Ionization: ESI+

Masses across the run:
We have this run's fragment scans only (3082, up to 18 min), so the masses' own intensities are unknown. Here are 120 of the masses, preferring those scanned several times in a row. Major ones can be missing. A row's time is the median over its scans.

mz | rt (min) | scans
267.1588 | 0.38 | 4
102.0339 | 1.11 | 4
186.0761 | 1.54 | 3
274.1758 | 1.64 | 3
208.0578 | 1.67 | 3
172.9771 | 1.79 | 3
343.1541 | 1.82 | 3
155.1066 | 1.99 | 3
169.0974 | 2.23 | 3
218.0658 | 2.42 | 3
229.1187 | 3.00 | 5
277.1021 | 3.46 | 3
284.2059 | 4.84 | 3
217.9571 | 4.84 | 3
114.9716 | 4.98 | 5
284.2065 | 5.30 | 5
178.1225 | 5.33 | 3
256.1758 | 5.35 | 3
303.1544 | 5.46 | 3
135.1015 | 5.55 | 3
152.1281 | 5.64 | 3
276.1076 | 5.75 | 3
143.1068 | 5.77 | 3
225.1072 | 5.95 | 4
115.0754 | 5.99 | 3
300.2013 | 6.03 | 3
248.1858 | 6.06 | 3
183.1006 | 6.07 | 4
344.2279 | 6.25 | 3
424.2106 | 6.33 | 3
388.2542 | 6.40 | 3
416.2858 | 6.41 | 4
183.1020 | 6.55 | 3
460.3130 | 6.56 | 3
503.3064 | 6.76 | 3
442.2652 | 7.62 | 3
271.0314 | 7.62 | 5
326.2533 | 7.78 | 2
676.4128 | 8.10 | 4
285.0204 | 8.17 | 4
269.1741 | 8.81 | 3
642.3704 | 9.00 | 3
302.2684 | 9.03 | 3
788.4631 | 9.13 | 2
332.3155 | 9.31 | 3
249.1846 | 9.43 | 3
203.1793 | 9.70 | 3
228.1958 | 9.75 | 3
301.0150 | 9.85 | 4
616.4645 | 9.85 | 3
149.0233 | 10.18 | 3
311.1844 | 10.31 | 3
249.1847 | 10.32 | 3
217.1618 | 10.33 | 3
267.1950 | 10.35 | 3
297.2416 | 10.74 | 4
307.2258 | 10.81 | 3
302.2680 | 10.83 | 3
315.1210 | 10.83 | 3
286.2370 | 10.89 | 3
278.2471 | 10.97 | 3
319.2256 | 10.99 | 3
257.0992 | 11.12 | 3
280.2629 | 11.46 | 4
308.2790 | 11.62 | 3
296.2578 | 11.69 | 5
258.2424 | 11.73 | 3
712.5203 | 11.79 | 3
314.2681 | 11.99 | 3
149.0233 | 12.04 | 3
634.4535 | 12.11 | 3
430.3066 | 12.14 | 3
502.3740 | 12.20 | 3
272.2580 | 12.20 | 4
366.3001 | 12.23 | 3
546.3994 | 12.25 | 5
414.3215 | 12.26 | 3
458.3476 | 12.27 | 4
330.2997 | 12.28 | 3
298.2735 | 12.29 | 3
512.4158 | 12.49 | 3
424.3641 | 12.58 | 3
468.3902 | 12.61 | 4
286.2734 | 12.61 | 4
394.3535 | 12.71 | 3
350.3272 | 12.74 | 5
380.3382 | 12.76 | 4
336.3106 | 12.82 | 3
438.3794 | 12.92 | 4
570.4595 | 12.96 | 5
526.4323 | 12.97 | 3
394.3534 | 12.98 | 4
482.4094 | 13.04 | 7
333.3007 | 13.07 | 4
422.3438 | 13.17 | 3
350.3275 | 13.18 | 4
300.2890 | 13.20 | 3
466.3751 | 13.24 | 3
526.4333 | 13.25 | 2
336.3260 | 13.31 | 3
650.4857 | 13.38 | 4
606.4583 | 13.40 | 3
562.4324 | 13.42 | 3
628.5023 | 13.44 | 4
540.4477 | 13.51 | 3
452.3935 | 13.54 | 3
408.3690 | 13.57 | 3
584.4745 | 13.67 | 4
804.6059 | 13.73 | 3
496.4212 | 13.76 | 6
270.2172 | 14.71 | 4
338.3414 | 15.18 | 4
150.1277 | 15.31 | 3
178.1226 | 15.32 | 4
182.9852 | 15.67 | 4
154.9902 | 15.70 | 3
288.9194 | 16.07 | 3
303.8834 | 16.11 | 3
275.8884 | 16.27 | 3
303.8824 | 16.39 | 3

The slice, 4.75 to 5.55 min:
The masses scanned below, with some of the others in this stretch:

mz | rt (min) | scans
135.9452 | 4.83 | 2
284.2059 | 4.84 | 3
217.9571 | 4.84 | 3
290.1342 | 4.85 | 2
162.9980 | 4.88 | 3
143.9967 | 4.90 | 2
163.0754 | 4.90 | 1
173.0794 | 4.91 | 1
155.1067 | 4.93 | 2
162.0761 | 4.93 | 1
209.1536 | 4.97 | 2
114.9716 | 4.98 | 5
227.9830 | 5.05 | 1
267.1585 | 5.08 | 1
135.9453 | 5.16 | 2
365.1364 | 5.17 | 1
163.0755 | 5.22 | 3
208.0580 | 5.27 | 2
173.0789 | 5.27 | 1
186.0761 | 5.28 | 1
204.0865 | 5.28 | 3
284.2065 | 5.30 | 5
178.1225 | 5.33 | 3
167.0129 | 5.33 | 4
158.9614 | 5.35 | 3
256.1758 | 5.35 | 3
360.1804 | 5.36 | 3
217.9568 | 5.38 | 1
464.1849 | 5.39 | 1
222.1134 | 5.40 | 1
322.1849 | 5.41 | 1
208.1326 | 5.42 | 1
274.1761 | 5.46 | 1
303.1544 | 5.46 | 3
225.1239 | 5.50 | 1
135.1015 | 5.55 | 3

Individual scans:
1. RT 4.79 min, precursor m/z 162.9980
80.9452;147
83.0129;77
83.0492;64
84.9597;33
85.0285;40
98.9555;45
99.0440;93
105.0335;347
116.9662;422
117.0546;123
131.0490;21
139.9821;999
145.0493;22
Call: Reads as inorganic or metal-containing ion. A better scan would help confirm this.

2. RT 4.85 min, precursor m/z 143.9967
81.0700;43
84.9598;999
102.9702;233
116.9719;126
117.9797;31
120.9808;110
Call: Reads as inorganic or metal-containing ion.

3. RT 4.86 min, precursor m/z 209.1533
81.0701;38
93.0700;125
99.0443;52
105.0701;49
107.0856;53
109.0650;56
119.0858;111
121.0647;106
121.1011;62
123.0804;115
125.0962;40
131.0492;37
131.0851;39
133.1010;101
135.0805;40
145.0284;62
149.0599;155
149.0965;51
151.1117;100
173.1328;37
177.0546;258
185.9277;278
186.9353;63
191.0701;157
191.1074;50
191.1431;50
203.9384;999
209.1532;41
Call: Composition C13H21O2+; not identified further. Some main peaks are unassigned, so the spectrum may be mixed.

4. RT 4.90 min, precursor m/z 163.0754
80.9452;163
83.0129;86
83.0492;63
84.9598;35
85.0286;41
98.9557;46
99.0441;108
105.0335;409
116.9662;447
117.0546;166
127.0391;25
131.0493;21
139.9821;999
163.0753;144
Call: Composition C10H11O2+; not identified further. Possibly formed in the source. Some main peaks are unassigned, so the spectrum may be mixed.

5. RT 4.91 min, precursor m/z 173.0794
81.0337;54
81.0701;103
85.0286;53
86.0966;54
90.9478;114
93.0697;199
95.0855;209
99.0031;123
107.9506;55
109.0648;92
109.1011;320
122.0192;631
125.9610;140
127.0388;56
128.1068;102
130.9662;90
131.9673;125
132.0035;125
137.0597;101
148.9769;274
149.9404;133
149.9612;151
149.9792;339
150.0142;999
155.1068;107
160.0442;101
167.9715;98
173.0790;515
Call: Ion formula probably C6H14NaO4+. The call may need more than this one scan. Some main peaks are unassigned, so the spectrum may be mixed.

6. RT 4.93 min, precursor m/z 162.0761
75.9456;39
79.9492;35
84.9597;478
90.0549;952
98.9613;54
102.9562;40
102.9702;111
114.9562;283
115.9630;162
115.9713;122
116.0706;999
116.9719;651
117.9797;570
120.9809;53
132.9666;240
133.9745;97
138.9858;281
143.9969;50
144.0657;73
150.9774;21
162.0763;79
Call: Composition C6H12NO4+; not identified further. This ion alone may not settle the call. Some main peaks are unassigned, so the spectrum may be mixed.

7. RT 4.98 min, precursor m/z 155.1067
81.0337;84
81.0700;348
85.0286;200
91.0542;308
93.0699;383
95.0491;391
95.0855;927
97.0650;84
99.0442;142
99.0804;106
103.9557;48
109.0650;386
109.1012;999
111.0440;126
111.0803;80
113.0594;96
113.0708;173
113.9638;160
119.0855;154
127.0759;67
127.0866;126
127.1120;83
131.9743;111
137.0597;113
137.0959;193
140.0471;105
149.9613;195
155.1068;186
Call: Composition C9H15O2+; not identified further.
Fragment ions:
  81.0337: C5H5O+ (C4H10O lost)
  81.0700: C6H9+ (C3H6O2 lost)
  85.0286: C4H5O2+ (C5H10 lost)
  91.0542: C7H7+
  93.0699: C7H9+ (C2H6O2 lost)
  95.0491: C6H7O+ (C3H8O lost)
  95.0855: C7H11+ (C2H4O2 lost)
  97.0650: C6H9O+ (C3H6O lost)
  99.0442: C5H7O2+ (C4H8 lost)
  99.0804: C6H11O+ (C3H4O lost)
  109.0650: C7H9O+ (C2H6O lost)
  109.1012: C8H13+ (CH2O2 lost)
  111.0440: C6H7O2+ (C3H8 lost)
  111.0803: C7H11O+ (C2H4O lost)
  113.0594: C6H9O2+ (C3H6 lost)
  119.0855: C9H11+ (2 H2O lost)
  127.0759: C7H11O2+ (C2H4 lost)
  127.1120: C8H15O+ (CO lost)
  137.0959: C9H13O+ (H2O lost)
  155.1068: C9H15O2+ precursor

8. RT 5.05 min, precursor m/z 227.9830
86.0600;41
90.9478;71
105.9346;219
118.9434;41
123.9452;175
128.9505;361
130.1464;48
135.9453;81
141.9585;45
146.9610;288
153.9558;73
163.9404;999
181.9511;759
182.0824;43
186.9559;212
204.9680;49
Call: Reads as inorganic or metal-containing ion.

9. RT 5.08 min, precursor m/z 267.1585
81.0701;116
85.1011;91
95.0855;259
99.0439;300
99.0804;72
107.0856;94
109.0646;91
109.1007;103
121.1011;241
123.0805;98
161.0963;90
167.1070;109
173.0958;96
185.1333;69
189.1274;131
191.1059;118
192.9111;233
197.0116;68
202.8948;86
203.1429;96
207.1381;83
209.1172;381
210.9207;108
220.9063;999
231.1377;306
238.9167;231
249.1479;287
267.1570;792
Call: Neutral losses: H2O to 249.1479, 2 H2O to 231.1377, C6H10O4 to 121.1011. By mass alone: 121.1011 C9H13+, 109.1007 C8H13+, 107.0856 C8H11+, 95.0855 C7H11+, 85.1011 C6H13+, 81.0701 C6H9+.

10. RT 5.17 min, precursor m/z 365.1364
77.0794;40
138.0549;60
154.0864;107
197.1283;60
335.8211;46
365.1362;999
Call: Composition C20H22NaO5+; not identified further. This ion alone may not settle the call.

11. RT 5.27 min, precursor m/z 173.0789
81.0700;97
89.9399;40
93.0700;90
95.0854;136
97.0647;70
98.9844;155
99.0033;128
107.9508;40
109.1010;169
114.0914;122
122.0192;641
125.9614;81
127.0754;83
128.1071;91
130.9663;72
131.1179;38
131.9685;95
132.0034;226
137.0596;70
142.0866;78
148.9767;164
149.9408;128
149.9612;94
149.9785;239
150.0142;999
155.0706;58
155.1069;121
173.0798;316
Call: Ion formula probably C6H14NaO4+. The call may need more than this one scan. Some main peaks are unassigned, so the spectrum may be mixed.

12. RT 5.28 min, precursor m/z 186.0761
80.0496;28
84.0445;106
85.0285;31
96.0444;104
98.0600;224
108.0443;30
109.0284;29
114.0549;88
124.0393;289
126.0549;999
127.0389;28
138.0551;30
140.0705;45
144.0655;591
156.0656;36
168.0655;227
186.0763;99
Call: Composition C8H12NO4+; not identified further.
Fragment ions:
  84.0445: C4H6NO+ (C4H6O3 lost)
  96.0444: C5H6NO+ (C3H6O3 lost)
  98.0600: C5H8NO+ (C3H4O3 lost)
  114.0549: C5H8NO2+ (C3H4O2 lost)
  124.0393: C6H6NO2+ (C2H6O2 lost)
  126.0549: C6H8NO2+ (C2H4O2 lost)
  140.0705: C7H10NO2+ (CH2O2 lost)
  144.0655: C6H10NO3+ (C2H2O lost)
  168.0655: C8H10NO3+ (H2O lost)
  186.0763: C8H12NO4+ precursor

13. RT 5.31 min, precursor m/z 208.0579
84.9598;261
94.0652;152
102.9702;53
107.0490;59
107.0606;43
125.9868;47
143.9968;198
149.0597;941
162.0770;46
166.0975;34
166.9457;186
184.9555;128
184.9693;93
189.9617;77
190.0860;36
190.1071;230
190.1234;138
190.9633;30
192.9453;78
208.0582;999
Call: Composition C8H11NNaO4+; not identified further. This ion alone may not settle the call.

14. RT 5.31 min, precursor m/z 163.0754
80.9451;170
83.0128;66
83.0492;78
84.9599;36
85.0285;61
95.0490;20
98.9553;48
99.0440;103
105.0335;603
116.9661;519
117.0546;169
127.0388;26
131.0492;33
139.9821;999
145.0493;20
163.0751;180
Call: Composition C10H11O2+; not identified further. Possibly formed in the source. Some main peaks are unassigned, so the spectrum may be mixed.

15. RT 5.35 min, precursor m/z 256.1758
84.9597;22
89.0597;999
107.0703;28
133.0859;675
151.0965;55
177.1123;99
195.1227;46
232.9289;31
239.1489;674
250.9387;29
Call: Best structure, with high confidence: pentaethylene glycol, OCCOCCOCCOCCOCCO (C10H22O6, [M+NH4]+). Likely class: Organooxygen compounds.
Fragment ions:
  89.0597: C4H9O2+
  133.0859: C6H13O3+
  151.0965: C6H15O4+ (C4H11NO2 lost)
  177.1123: C8H17O4+
  195.1227: C8H19O5+ (C2H7NO lost)
  239.1489: C10H23O6+ (NH3 lost)
Structure candidates for C10H22O6 [M+NH4]+, most likely first:
  pentaethylene glycol, OCCOCCOCCOCCOCCO (91%)
  none of these (9%)

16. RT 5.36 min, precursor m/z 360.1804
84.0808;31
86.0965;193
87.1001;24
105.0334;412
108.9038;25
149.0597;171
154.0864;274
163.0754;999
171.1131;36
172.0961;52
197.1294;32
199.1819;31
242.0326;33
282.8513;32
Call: Composition C20H26NO5+; not identified further. Likely class: Benzene and substituted derivatives.
Fragment ions:
  105.0334: C7H5O+
  149.0597: C9H9O2+
  154.0864: C8H12NO2+
  163.0754: C10H11O2+ (C10H15NO3 lost)
  172.0961: C8H14NO3+ (C12H12O2 lost)

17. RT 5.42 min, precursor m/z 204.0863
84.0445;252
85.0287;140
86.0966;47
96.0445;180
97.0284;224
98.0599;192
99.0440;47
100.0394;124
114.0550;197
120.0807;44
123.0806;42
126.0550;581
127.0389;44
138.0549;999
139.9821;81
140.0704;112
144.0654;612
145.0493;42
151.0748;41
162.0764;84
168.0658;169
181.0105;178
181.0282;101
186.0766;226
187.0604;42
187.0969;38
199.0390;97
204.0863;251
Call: Composition C8H14NO5+; not identified further.
Fragment ions:
  84.0445: C4H6NO+ (C4H8O4 lost)
  85.0287: C4H5O2+ (C4H9NO3 lost)
  86.0966: C5H12N+ (C3H2O5 lost)
  96.0445: C5H6NO+ (C3H8O4 lost)
  97.0284: C5H5O2+ (C3H9NO3 lost)
  98.0599: C5H8NO+ (C3H6O4 lost)
  99.0440: C5H7O2+ (C3H7NO3 lost)
  100.0394: C4H6NO2+ (C4H8O3 lost)
  114.0550: C5H8NO2+ (C3H6O3 lost)
  126.0550: C6H8NO2+ (C2H6O3 lost)
  127.0389: C6H7O3+ (C2H7NO2 lost)
  138.0549: C7H8NO2+
  140.0704: C7H10NO2+ (CH2O2 + H2O lost)
  144.0654: C6H10NO3+ (C2H4O2 lost)
  145.0493: C6H9O4+ (C2H5NO lost)
  162.0764: C6H12NO4+ (C2H2O lost)
  168.0658: C8H10NO3+ (2 H2O lost)
  186.0766: C8H12NO4+ (H2O lost)
  187.0604: C8H11O5+ (NH3 lost)
  204.0863: C8H14NO5+ precursor

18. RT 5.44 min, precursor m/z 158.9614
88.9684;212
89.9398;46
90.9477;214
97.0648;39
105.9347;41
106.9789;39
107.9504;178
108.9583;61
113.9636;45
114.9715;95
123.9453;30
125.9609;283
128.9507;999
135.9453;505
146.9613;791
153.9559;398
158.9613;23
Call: Reads as salt cluster ion.

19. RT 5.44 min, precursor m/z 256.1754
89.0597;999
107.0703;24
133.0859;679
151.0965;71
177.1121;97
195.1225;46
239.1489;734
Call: Best structure, with high confidence: pentaethylene glycol, OCCOCCOCCOCCOCCO (C10H22O6, [M+NH4]+). Likely class: Organooxygen compounds.
Fragment ions:
  89.0597: C4H9O2+
  133.0859: C6H13O3+
  151.0965: C6H15O4+ (C4H11NO2 lost)
  177.1121: C8H17O4+
  195.1225: C8H19O5+ (C2H7NO lost)
  239.1489: C10H23O6+ (NH3 lost)
Structure candidates for C10H22O6 [M+NH4]+, most likely first:
  pentaethylene glycol, OCCOCCOCCOCCOCCO (91%)
  none of these (9%)

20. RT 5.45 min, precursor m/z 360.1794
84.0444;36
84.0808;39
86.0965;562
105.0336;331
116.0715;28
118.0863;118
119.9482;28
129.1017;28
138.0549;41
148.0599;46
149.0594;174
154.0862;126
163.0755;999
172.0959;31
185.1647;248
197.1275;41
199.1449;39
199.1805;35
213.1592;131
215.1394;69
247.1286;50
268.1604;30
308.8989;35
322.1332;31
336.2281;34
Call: Composition C20H26NO5+; not identified further. Likely class: Benzene and substituted derivatives.
Fragment ions:
  105.0336: C7H5O+
  149.0594: C9H9O2+
  154.0862: C8H12NO2+
  163.0755: C10H11O2+ (C10H15NO3 lost)

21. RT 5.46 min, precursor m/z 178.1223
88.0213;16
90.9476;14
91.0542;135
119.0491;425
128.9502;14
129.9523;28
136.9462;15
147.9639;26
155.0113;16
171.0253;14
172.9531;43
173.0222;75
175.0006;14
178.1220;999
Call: Composition C11H16NO+; not identified further.
Fragment ions:
  91.0542: C7H7+ (C4H9NO lost)
  119.0491: C8H7O+ (C3H9N lost)
  178.1220: C11H16NO+ precursor
Structure candidates for C11H16NO [M]+, most likely first:
  (2-formylphenyl)methyl-trimethylazanium, C[N+](C)(C)Cc1ccccc1C=O (7%)
  trimethyl-(4-methylbenzoyl)azanium, Cc1ccc(C(=O)[N+](C)(C)C)cc1 (3%)
  none of these (90%)

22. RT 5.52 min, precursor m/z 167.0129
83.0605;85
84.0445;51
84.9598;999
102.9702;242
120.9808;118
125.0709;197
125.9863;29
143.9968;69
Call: Reads as inorganic or metal-containing ion.

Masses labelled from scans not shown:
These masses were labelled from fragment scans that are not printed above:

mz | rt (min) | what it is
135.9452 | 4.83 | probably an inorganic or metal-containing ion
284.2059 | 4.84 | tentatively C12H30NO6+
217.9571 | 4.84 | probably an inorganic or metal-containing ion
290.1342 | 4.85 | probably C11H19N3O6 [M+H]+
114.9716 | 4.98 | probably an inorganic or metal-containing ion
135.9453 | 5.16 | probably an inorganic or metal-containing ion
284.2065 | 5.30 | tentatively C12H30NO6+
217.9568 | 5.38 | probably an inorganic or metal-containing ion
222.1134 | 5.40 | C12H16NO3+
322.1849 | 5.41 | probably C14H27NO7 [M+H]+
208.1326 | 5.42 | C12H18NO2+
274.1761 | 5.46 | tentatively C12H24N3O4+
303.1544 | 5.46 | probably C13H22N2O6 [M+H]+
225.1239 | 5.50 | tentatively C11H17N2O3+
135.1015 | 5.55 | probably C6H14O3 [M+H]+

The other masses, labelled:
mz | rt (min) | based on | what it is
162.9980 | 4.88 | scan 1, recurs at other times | probably an inorganic or metal-containing ion (perhaps background, or a peak's tail)
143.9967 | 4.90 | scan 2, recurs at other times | probably an inorganic or metal-containing ion (perhaps background, or a peak's tail)
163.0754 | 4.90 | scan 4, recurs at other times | probably C10H11O2+ (the spectrum may be mixed) (perhaps background, or a peak's tail)
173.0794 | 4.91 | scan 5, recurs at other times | tentatively C6H14NaO4+ (the spectrum may be mixed) (perhaps background, or a peak's tail)
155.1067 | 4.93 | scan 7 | C9H15O2+
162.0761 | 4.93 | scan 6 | probably C6H12NO4+ (the spectrum may be mixed)
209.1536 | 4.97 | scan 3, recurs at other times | probably C13H21O2+ (the spectrum may be mixed) (perhaps background, or a peak's tail)
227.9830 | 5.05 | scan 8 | probably an inorganic or metal-containing ion
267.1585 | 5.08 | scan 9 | unknown
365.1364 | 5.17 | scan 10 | probably C20H22NaO5+
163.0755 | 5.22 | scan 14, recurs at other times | probably C10H11O2+ (the spectrum may be mixed) (perhaps background, or a peak's tail)
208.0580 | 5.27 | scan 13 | probably C8H11NNaO4+
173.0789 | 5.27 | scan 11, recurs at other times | tentatively C6H14NaO4+ (the spectrum may be mixed) (perhaps background, or a peak's tail)
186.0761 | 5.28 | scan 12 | C8H12NO4+
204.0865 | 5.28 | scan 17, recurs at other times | C8H14NO5+ (perhaps background, or a peak's tail)
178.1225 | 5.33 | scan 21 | C11H16NO+
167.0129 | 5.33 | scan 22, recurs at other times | probably an inorganic or metal-containing ion (perhaps background, or a peak's tail)
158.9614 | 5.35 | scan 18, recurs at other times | probably a salt cluster ion (perhaps background, or a peak's tail)
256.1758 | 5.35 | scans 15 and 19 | pentaethylene glycol, C10H22O6 [M+NH4]+, usually a lab contaminant
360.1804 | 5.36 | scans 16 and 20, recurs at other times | C20H26NO5+ (perhaps background, or a peak's tail)
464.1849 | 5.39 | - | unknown